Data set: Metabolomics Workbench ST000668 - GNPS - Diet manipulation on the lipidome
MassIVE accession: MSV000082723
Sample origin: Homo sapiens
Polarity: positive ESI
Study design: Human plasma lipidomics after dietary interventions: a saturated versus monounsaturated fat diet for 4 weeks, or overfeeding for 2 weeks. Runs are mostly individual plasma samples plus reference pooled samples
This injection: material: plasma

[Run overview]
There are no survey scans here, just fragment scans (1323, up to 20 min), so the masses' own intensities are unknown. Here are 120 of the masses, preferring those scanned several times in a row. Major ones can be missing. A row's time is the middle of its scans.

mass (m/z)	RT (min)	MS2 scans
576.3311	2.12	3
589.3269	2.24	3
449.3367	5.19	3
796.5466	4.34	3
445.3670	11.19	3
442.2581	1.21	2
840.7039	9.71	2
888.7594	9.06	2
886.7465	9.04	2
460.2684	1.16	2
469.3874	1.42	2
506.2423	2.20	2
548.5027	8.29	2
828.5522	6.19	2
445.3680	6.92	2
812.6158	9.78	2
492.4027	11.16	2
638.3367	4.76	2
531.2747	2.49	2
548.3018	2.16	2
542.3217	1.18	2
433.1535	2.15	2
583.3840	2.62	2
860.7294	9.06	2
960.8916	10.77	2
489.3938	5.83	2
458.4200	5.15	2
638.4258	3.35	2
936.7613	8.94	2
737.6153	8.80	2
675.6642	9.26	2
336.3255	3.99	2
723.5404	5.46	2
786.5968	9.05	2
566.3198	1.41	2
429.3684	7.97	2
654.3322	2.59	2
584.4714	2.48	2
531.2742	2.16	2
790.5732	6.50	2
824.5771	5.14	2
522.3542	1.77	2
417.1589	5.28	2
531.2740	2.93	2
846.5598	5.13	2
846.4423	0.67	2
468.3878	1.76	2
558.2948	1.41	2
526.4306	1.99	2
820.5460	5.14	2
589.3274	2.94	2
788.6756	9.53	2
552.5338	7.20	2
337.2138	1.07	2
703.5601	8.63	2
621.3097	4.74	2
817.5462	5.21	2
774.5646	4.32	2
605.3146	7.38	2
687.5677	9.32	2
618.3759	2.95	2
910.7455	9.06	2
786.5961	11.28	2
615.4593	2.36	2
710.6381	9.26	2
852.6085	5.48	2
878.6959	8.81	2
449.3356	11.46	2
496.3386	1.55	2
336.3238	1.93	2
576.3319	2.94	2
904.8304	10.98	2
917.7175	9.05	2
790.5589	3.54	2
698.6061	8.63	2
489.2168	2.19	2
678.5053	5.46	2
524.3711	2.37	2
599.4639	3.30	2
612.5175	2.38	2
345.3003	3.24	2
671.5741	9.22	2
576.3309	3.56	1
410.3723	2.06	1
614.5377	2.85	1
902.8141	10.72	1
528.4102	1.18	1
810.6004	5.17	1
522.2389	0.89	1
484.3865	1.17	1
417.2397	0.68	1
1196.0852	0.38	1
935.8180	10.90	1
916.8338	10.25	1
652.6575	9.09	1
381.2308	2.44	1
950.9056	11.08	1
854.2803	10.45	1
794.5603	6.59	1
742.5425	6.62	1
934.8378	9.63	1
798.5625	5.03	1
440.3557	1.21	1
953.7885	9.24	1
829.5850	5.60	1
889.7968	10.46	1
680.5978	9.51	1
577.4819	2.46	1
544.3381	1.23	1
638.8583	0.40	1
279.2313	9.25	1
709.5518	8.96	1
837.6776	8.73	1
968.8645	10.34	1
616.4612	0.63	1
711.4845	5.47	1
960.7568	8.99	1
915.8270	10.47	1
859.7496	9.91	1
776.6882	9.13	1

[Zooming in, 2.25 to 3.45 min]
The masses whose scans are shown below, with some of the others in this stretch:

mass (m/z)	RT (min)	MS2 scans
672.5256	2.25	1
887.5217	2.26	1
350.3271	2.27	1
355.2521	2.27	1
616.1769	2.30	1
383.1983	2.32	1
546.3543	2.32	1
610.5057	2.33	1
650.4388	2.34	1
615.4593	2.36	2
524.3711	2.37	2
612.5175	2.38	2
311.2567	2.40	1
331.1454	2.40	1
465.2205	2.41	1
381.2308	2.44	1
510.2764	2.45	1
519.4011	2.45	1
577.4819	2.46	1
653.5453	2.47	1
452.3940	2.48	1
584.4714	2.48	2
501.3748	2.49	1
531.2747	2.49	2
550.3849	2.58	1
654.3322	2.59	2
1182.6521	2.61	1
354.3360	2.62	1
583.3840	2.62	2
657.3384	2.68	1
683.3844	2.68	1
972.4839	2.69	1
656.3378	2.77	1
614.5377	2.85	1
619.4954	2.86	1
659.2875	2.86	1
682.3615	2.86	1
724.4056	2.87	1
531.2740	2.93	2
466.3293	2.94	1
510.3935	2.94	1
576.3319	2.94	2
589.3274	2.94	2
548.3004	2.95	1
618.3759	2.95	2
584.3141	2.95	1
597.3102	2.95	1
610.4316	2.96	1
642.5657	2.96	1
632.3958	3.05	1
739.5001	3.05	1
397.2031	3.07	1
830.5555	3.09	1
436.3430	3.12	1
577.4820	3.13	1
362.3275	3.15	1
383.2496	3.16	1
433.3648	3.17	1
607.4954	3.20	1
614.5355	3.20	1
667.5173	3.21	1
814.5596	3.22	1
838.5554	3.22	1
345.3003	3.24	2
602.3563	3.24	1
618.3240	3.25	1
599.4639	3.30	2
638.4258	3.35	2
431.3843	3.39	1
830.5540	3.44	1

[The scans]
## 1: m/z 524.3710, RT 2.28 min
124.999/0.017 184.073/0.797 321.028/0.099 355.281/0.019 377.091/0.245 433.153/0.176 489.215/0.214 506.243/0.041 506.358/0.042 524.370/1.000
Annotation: The ion is C26H55NO7P+.
Peaks: 184.073: C5H15NO4P+ | 506.358: C26H53NO6P+ loss of H2O | 524.370: C26H55NO7P+ precursor

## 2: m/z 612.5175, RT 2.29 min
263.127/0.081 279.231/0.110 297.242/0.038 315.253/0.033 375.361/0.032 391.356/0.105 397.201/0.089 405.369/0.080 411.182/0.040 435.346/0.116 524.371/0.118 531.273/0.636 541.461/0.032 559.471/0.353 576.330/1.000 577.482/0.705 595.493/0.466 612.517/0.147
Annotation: Likely formula C36H66O6 ([M+NH4]+, ion C36H70NO6+).

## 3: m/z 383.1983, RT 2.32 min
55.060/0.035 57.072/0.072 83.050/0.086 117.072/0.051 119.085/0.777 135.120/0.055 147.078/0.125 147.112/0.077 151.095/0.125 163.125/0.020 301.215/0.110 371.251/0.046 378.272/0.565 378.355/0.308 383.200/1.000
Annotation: Fragments with one fitting formula: 147.112 C6H15N2O2+, 119.085 C9H11+, 83.050 C5H7O+. No confident formula. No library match.

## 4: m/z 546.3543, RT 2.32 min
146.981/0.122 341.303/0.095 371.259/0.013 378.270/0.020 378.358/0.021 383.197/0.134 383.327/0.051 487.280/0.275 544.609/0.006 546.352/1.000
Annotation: Probably LPC 18:0, C26H54NO7P, as [M+Na]+.
Peaks: 146.981: C2H5NaO4P+ | 341.303: C21H41O3+ | 371.259: C24H35O3+ | 487.280: C23H45NaO7P+ loss of C3H9N | 546.352: C26H54NNaO7P+ precursor

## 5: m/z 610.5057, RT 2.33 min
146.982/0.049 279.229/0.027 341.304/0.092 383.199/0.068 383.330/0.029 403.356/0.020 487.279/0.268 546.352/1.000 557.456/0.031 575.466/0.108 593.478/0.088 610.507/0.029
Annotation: Tentative composition C36H68NO6+. This scan alone may not settle the call. Much of the strong signal is not assigned to this ion.

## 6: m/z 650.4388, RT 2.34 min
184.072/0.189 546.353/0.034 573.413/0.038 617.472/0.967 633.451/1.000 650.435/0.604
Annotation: The ion is C33H65NO9P+. This scan alone may not settle the call. Much of the strong signal is not assigned to this ion.

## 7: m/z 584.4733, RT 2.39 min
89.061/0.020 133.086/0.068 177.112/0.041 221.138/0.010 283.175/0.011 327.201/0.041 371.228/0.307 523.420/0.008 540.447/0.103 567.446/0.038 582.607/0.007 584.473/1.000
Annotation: Tentatively CCCCCCCCCCCCCCOCCOCCOCCOCCOCCOCCOCCOCCO or a related isomer (C30H62O9, [M+NH4]+).
Chance of each structure for C30H62O9 [M+NH4]+: CCCCCCCCCCCCCCOCCOCCOCCOCCOCCOCCOCCOCCO, p=0.39 | CCCCCCCCCCCCC(C)OCCOCCOCCOCCOCCOCCOCCOCCO (in silico), p=0.05 | none of these, p=0.56
Peaks: 133.086: C6H13O3+ | 177.112: C8H17O4+ | 327.201: C14H31O8+ | 371.228: C16H35O9+ | 567.446: C30H63O9+ loss of NH3 | 584.473: C30H66NO9+ precursor

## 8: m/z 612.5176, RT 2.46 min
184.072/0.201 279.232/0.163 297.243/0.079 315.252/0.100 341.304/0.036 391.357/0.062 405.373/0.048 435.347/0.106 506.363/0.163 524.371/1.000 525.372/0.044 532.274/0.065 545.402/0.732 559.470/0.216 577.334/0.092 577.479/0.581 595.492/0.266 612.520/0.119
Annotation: Likely formula C36H66O6 ([M+NH4]+, ion C36H70NO6+). Much of the strong signal is not assigned to this ion.

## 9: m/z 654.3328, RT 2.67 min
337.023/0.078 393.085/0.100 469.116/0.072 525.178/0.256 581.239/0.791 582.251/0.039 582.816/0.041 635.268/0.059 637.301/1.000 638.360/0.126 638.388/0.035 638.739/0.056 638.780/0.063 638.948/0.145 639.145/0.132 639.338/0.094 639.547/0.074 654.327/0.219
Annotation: [M+NH4]+ of C33H50O8P2; best candidate, uncertain: CC(C)(C)c1ccc(OP2(=O)OCC3(CO2)COP(=O)(Oc2ccc(C(C)(C)C)cc2C(C)(C)C)OC3)c(C(C)(C)C)c1.
Chance of each structure for C33H50O8P2 [M+NH4]+: CC(C)(C)c1ccc(OP2(=O)OCC3(CO2)COP(=O)(Oc2ccc(C(C)(C)C)cc2C(C)(C)C)OC3)c(C(C)(C)C)c1, p=0.61 | none of these, p=0.39
Peaks: 337.023: C11H15O8P2+ | 393.085: C15H23O8P2+ | 469.116: C21H27O8P2+ | 525.178: C25H35O8P2+ | 581.239: C29H43O8P2+ loss of C4H11N | 637.301: C33H51O8P2+ loss of NH3 | 654.327: C33H54NO8P2+ precursor

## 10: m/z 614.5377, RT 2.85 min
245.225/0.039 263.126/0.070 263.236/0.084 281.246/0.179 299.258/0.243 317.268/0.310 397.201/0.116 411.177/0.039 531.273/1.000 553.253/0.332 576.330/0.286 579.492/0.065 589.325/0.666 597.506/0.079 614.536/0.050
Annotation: Likely formula C36H68O6 ([M+NH4]+, ion C36H72NO6+). Much of the strong signal is not assigned to this ion.

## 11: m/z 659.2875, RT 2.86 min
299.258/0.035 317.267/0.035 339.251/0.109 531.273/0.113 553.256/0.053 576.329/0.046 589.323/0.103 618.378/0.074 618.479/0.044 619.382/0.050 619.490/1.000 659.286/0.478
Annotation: Tentative composition C33H50NaO8P2+. This ion alone may not settle the call. Much of the strong signal is not assigned to this ion.

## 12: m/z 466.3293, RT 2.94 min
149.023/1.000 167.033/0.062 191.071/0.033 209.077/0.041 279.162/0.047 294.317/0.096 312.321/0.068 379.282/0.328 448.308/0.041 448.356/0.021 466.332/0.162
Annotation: Tentative composition C23H49NO6P+. This scan alone may not settle the call.
Peaks: 149.023: C8H5O3+ | 466.332: C23H49NO6P+ precursor

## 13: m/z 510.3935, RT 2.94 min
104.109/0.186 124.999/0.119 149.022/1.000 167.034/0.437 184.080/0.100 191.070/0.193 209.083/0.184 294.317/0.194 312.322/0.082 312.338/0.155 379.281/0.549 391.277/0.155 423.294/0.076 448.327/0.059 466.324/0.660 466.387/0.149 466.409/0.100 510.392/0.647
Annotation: Tentative composition C26H57NO6P+. This scan alone may not settle the call.

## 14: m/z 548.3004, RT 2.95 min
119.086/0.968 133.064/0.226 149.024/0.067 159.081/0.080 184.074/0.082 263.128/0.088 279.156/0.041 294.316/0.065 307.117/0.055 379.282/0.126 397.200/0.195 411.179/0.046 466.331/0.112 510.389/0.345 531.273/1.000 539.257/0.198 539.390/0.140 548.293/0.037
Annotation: Likely formula C33H38O6 ([M+NH4]+, ion C33H42NO6+). This scan alone may not settle the call.
Peaks: 119.086: C9H11+ | 133.064: C9H9O+ | 149.024: C8H5O3+ | 159.081: C11H11O+ | 263.128: C15H19O4+ | 307.117: C16H19O6+ | 397.200: C24H29O5+ | 411.179: C24H27O6+ | 531.273: C33H39O6+ loss of NH3

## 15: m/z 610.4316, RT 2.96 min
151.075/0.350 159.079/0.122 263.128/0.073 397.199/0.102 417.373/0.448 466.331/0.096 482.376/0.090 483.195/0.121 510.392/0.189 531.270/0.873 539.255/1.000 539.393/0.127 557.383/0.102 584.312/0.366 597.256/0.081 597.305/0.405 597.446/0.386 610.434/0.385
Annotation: Likely formula C34H56O8 ([M+NH4]+, ion C34H60NO8+). Much of the strong signal is not assigned to this ion.

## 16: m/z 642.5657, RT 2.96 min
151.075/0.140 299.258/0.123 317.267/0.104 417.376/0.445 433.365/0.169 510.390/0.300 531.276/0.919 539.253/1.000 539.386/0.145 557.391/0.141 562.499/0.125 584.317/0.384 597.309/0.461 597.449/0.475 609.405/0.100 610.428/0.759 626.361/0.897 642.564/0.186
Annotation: Tentative composition C38H76NO6+. This scan alone may not settle the call. Much of the strong signal is not assigned to this ion.

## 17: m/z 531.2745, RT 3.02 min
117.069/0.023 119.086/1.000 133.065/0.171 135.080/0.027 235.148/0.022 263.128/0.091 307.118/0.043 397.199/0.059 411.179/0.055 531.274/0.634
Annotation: Appears at about the same time as scan 14, and together they fit one molecule, C33H38O6, as [M+NH4]+ there and [M+H]+ here. From this scan alone: Fragments with one fitting formula: 119.086 C9H11+. Ranked ion formulas (unconfirmed): C33H39O6+ 0.24. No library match.

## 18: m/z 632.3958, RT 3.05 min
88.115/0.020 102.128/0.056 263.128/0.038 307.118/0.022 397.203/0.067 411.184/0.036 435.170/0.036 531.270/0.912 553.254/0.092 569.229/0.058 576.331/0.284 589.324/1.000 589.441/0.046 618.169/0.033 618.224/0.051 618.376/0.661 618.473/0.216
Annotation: Precursor loses C4H8 to 576.331. Fragments with one fitting formula: 102.128 C6H16N+. No confident formula. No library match.

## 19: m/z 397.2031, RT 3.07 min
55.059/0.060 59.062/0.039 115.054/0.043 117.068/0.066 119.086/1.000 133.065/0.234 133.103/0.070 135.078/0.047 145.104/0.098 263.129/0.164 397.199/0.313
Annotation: The ion is C24H29O5+.
Chance of each structure for C24H30O6 [M+H-H2O]+: Dimethyldibenzylidene sorbitol, Cc1ccc(C2OC3COC(c4ccc(C)c(C)c4)OC3C(C(O)CO)O2)cc1C, p=0.21 | Cc1ccc(C)c(C2OC3COC(c4cc(C)ccc4C)OC3C(C(O)CO)O2)c1, p=0.04 | none of these, p=0.75
Peaks: 115.054: C9H7+ | 119.086: C9H11+ | 133.065: C9H9O+ | 263.129: C15H19O4+ | 397.199: C24H29O5+ precursor

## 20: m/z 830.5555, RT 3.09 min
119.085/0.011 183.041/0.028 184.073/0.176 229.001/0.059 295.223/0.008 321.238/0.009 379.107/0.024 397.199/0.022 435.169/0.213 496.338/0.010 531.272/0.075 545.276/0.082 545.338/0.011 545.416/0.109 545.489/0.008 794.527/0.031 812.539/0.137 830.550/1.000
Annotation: Tentative composition C44H81NO11P+. This scan alone may not settle the call.
Peaks: 119.085: C9H11+ | 183.041: C5H12O5P+ | 184.073: C5H15NO4P+ | 379.107: C22H20O4P+ | 435.169: C26H28O4P+ | 496.338: C24H51NO7P+ | 531.272: C26H44O9P+ | 545.276: C26H44NO9P+• | 794.527: C44H77NO9P+ loss of 2 H2O | 812.539: C44H79NO10P+ loss of H2O | 830.550: C44H81NO11P+ precursor

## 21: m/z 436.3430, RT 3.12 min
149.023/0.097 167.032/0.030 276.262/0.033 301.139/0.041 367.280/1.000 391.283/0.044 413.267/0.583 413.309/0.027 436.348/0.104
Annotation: Tentative composition C26H46NO4+. This scan alone may not settle the call. Much of the strong signal is not assigned to this ion.

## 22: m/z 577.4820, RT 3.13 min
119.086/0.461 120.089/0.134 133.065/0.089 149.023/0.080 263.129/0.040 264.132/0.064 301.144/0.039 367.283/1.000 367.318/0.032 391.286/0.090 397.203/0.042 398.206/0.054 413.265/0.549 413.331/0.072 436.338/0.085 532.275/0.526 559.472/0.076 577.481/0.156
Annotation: Tentative composition C36H65O5+. This scan alone may not settle the call.
Chance of each structure for C36H64O5 [M+H]+: CCCCCCCCOC1=C(C)C(C)C(O)C=C1CCC(C)CCC=C(C)CCCC(C)(O)CCCC(C)C(=O)O, p=0.06 | COCC(O)CC1CCCC(C2CCC(C)C3C(O)C4C(C)C5(C)C(O)C(C(C)O)C(C)CC5(C)CC4(C)CC23)C1, p=0.04 | none of these, p=0.90
Peaks: 119.086: C9H11+ | 133.065: C9H9O+ | 149.023: C8H5O3+ | 263.129: C15H19O4+ | 367.283: C22H39O4+ | 391.286: C24H39O4+ | 559.472: C36H63O4+ loss of H2O | 577.481: C36H65O5+ precursor

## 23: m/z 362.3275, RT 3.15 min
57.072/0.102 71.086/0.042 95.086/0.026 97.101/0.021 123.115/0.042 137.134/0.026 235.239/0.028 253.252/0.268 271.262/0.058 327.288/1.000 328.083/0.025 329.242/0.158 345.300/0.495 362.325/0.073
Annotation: Probably MG 17:0, C20H40O4, as [M+NH4]+.
Peaks: 71.086: C5H11+ | 253.252: C17H33O+ | 271.262: C17H35O2+ loss of C3H9NO2 | 327.288: C20H39O3+ loss of H2O + NH3 | 345.300: C20H41O4+ loss of NH3 | 362.325: C20H44NO4+ precursor

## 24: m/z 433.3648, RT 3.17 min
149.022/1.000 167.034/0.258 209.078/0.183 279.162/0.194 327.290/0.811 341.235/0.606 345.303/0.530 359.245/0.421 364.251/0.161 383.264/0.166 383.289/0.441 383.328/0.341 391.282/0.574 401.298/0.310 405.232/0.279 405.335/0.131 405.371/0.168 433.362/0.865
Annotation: Precursor loses CO to 405.371, C2H4 to 405.335. No confident formula. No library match.

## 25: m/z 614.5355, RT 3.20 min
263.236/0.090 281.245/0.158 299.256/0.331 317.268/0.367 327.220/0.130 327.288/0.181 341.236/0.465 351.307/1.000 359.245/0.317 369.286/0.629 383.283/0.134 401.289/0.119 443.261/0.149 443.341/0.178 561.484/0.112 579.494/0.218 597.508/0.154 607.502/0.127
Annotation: Tentative composition C36H72NO6+.

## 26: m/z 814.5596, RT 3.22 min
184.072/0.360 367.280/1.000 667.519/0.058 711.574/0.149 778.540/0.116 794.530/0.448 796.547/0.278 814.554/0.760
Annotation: Tentative composition C44H81NO10P+.

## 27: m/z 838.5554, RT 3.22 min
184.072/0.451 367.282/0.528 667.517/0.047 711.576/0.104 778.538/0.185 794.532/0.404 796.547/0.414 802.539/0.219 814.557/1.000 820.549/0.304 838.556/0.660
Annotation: Tentative composition C46H81NO10P+.
Peaks: 184.072: C5H15NO4P+ | 367.282: C22H39O4+ | 778.538: C44H77NO8P+ loss of C2H4O2 | 794.532: C44H77NO9P+ loss of C2H4O | 796.547: C44H79NO9P+ loss of C2H2O | 802.539: C46H77NO8P+ loss of 2 H2O | 820.549: C46H79NO9P+ loss of H2O | 838.556: C46H81NO10P+ precursor

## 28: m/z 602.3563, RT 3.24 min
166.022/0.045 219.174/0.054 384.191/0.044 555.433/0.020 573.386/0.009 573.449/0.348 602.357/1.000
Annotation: The ion is C34H49N3NaO5+. This scan alone may not settle the call.

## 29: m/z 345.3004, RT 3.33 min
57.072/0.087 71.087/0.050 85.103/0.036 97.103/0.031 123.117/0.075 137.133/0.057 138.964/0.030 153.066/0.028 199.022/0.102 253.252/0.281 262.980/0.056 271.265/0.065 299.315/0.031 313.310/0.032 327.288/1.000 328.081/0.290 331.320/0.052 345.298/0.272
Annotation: Likely formula C20H40O4 ([M+H]+, ion C20H41O4+). Class: Glycerolipids. This scan alone may not settle the call.
Peaks: 123.117: C9H15+ | 137.133: C10H17+ | 253.252: C17H33O+ loss of C3H8O3 | 327.288: C20H39O3+ loss of H2O | 345.298: C20H41O4+ precursor

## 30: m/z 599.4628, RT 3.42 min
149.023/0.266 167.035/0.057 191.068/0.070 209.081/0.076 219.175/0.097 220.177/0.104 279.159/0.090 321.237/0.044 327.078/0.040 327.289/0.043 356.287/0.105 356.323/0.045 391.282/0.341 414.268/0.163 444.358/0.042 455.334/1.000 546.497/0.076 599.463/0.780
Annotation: Tentative composition C36H64NaO5+. This ion alone may not settle the call.

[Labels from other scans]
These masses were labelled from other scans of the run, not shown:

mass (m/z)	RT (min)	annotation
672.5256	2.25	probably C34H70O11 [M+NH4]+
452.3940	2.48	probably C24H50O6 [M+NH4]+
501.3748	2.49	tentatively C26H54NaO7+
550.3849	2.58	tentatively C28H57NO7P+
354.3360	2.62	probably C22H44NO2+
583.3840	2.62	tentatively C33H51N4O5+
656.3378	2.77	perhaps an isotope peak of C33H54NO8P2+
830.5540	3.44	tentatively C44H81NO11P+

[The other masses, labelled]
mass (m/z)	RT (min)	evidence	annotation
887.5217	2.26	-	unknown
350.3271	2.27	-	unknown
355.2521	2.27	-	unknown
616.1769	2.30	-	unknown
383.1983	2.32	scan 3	unknown
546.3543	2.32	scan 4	likely LPC 18:0, C26H54NO7P [M+Na]+
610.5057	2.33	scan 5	tentatively C36H68NO6+ (the spectrum may be mixed)
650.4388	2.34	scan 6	probably C33H65NO9P+ (the spectrum may be mixed)
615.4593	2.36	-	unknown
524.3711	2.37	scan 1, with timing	probably [M+H]+ of the molecule that gives 546.3543 (likely LPC 18:0)
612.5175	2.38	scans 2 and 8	probably C36H66O6 [M+NH4]+
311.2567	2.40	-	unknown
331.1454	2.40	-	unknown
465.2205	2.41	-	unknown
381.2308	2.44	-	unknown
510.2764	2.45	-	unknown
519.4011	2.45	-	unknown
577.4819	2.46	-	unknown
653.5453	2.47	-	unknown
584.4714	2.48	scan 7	tentatively CCCCCCCCCCCCCCOCCOCCOCCOCCOCCOCCOCCOCCO or an isomer, C30H62O9 [M+NH4]+, usually a lab contaminant
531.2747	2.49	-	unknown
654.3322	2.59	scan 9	tentatively CC(C)(C)c1ccc(OP2(=O)OCC3(CO2)COP(=O)(Oc2ccc(C(C)(C)C)cc2C(C)(C)C)OC3)c(C(C)(C)C)c1, C33H50O8P2 [M+NH4]+, usually a lab contaminant
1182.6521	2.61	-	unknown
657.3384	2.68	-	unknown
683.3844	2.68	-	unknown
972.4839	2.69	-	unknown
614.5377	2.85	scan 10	probably C36H68O6 [M+NH4]+ (the spectrum may be mixed)
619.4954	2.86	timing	probably [M+Na]+ of the molecule that gives 614.5377 (C36H68O6)
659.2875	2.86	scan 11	tentatively C33H50NaO8P2+ (the spectrum may be mixed)
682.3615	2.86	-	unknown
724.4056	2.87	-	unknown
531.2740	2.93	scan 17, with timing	probably [M+H]+ of the molecule that gives 548.3004 (C33H38O6)
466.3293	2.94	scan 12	tentatively C23H49NO6P+
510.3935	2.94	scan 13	tentatively C26H57NO6P+
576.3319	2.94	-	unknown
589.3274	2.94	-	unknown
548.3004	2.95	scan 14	probably C33H38O6 [M+NH4]+
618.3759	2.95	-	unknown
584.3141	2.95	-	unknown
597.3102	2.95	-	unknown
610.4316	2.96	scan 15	probably C34H56O8 [M+NH4]+ (the spectrum may be mixed)
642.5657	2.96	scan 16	tentatively C38H76NO6+ (the spectrum may be mixed)
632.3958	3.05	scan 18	unknown
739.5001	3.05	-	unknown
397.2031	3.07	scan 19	C24H29O5+
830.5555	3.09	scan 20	tentatively C44H81NO11P+
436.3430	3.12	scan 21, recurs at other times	tentatively C26H46NO4+ (the spectrum may be mixed) (perhaps background, or a peak's tail)
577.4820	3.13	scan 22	tentatively C36H65O5+
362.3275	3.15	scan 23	likely MG 17:0, C20H40O4 [M+NH4]+
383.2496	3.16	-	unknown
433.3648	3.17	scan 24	unknown
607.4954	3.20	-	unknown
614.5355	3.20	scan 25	tentatively C36H72NO6+
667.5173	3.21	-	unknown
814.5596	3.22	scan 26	tentatively C44H81NO10P+
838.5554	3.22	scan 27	tentatively C46H81NO10P+
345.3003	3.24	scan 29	probably C20H40O4 [M+H]+
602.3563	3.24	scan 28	probably C34H49N3NaO5+
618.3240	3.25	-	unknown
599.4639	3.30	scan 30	tentatively C36H64NaO5+
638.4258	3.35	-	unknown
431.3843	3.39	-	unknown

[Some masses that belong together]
- At 2.32 min, 2 masses probably come from one molecule, likely LPC 18:0 (C26H54NO7P): 546.3543 [M+Na]+ and 524.3711 [M+H]+.
- At 2.85 min, 2 masses probably come from one molecule, C36H68O6: 614.5377 [M+NH4]+ and 619.4954 [M+Na]+.
- At 2.95 min, 2 masses probably come from one molecule, C33H38O6: 548.3004 [M+NH4]+ and 531.2740 [M+H]+.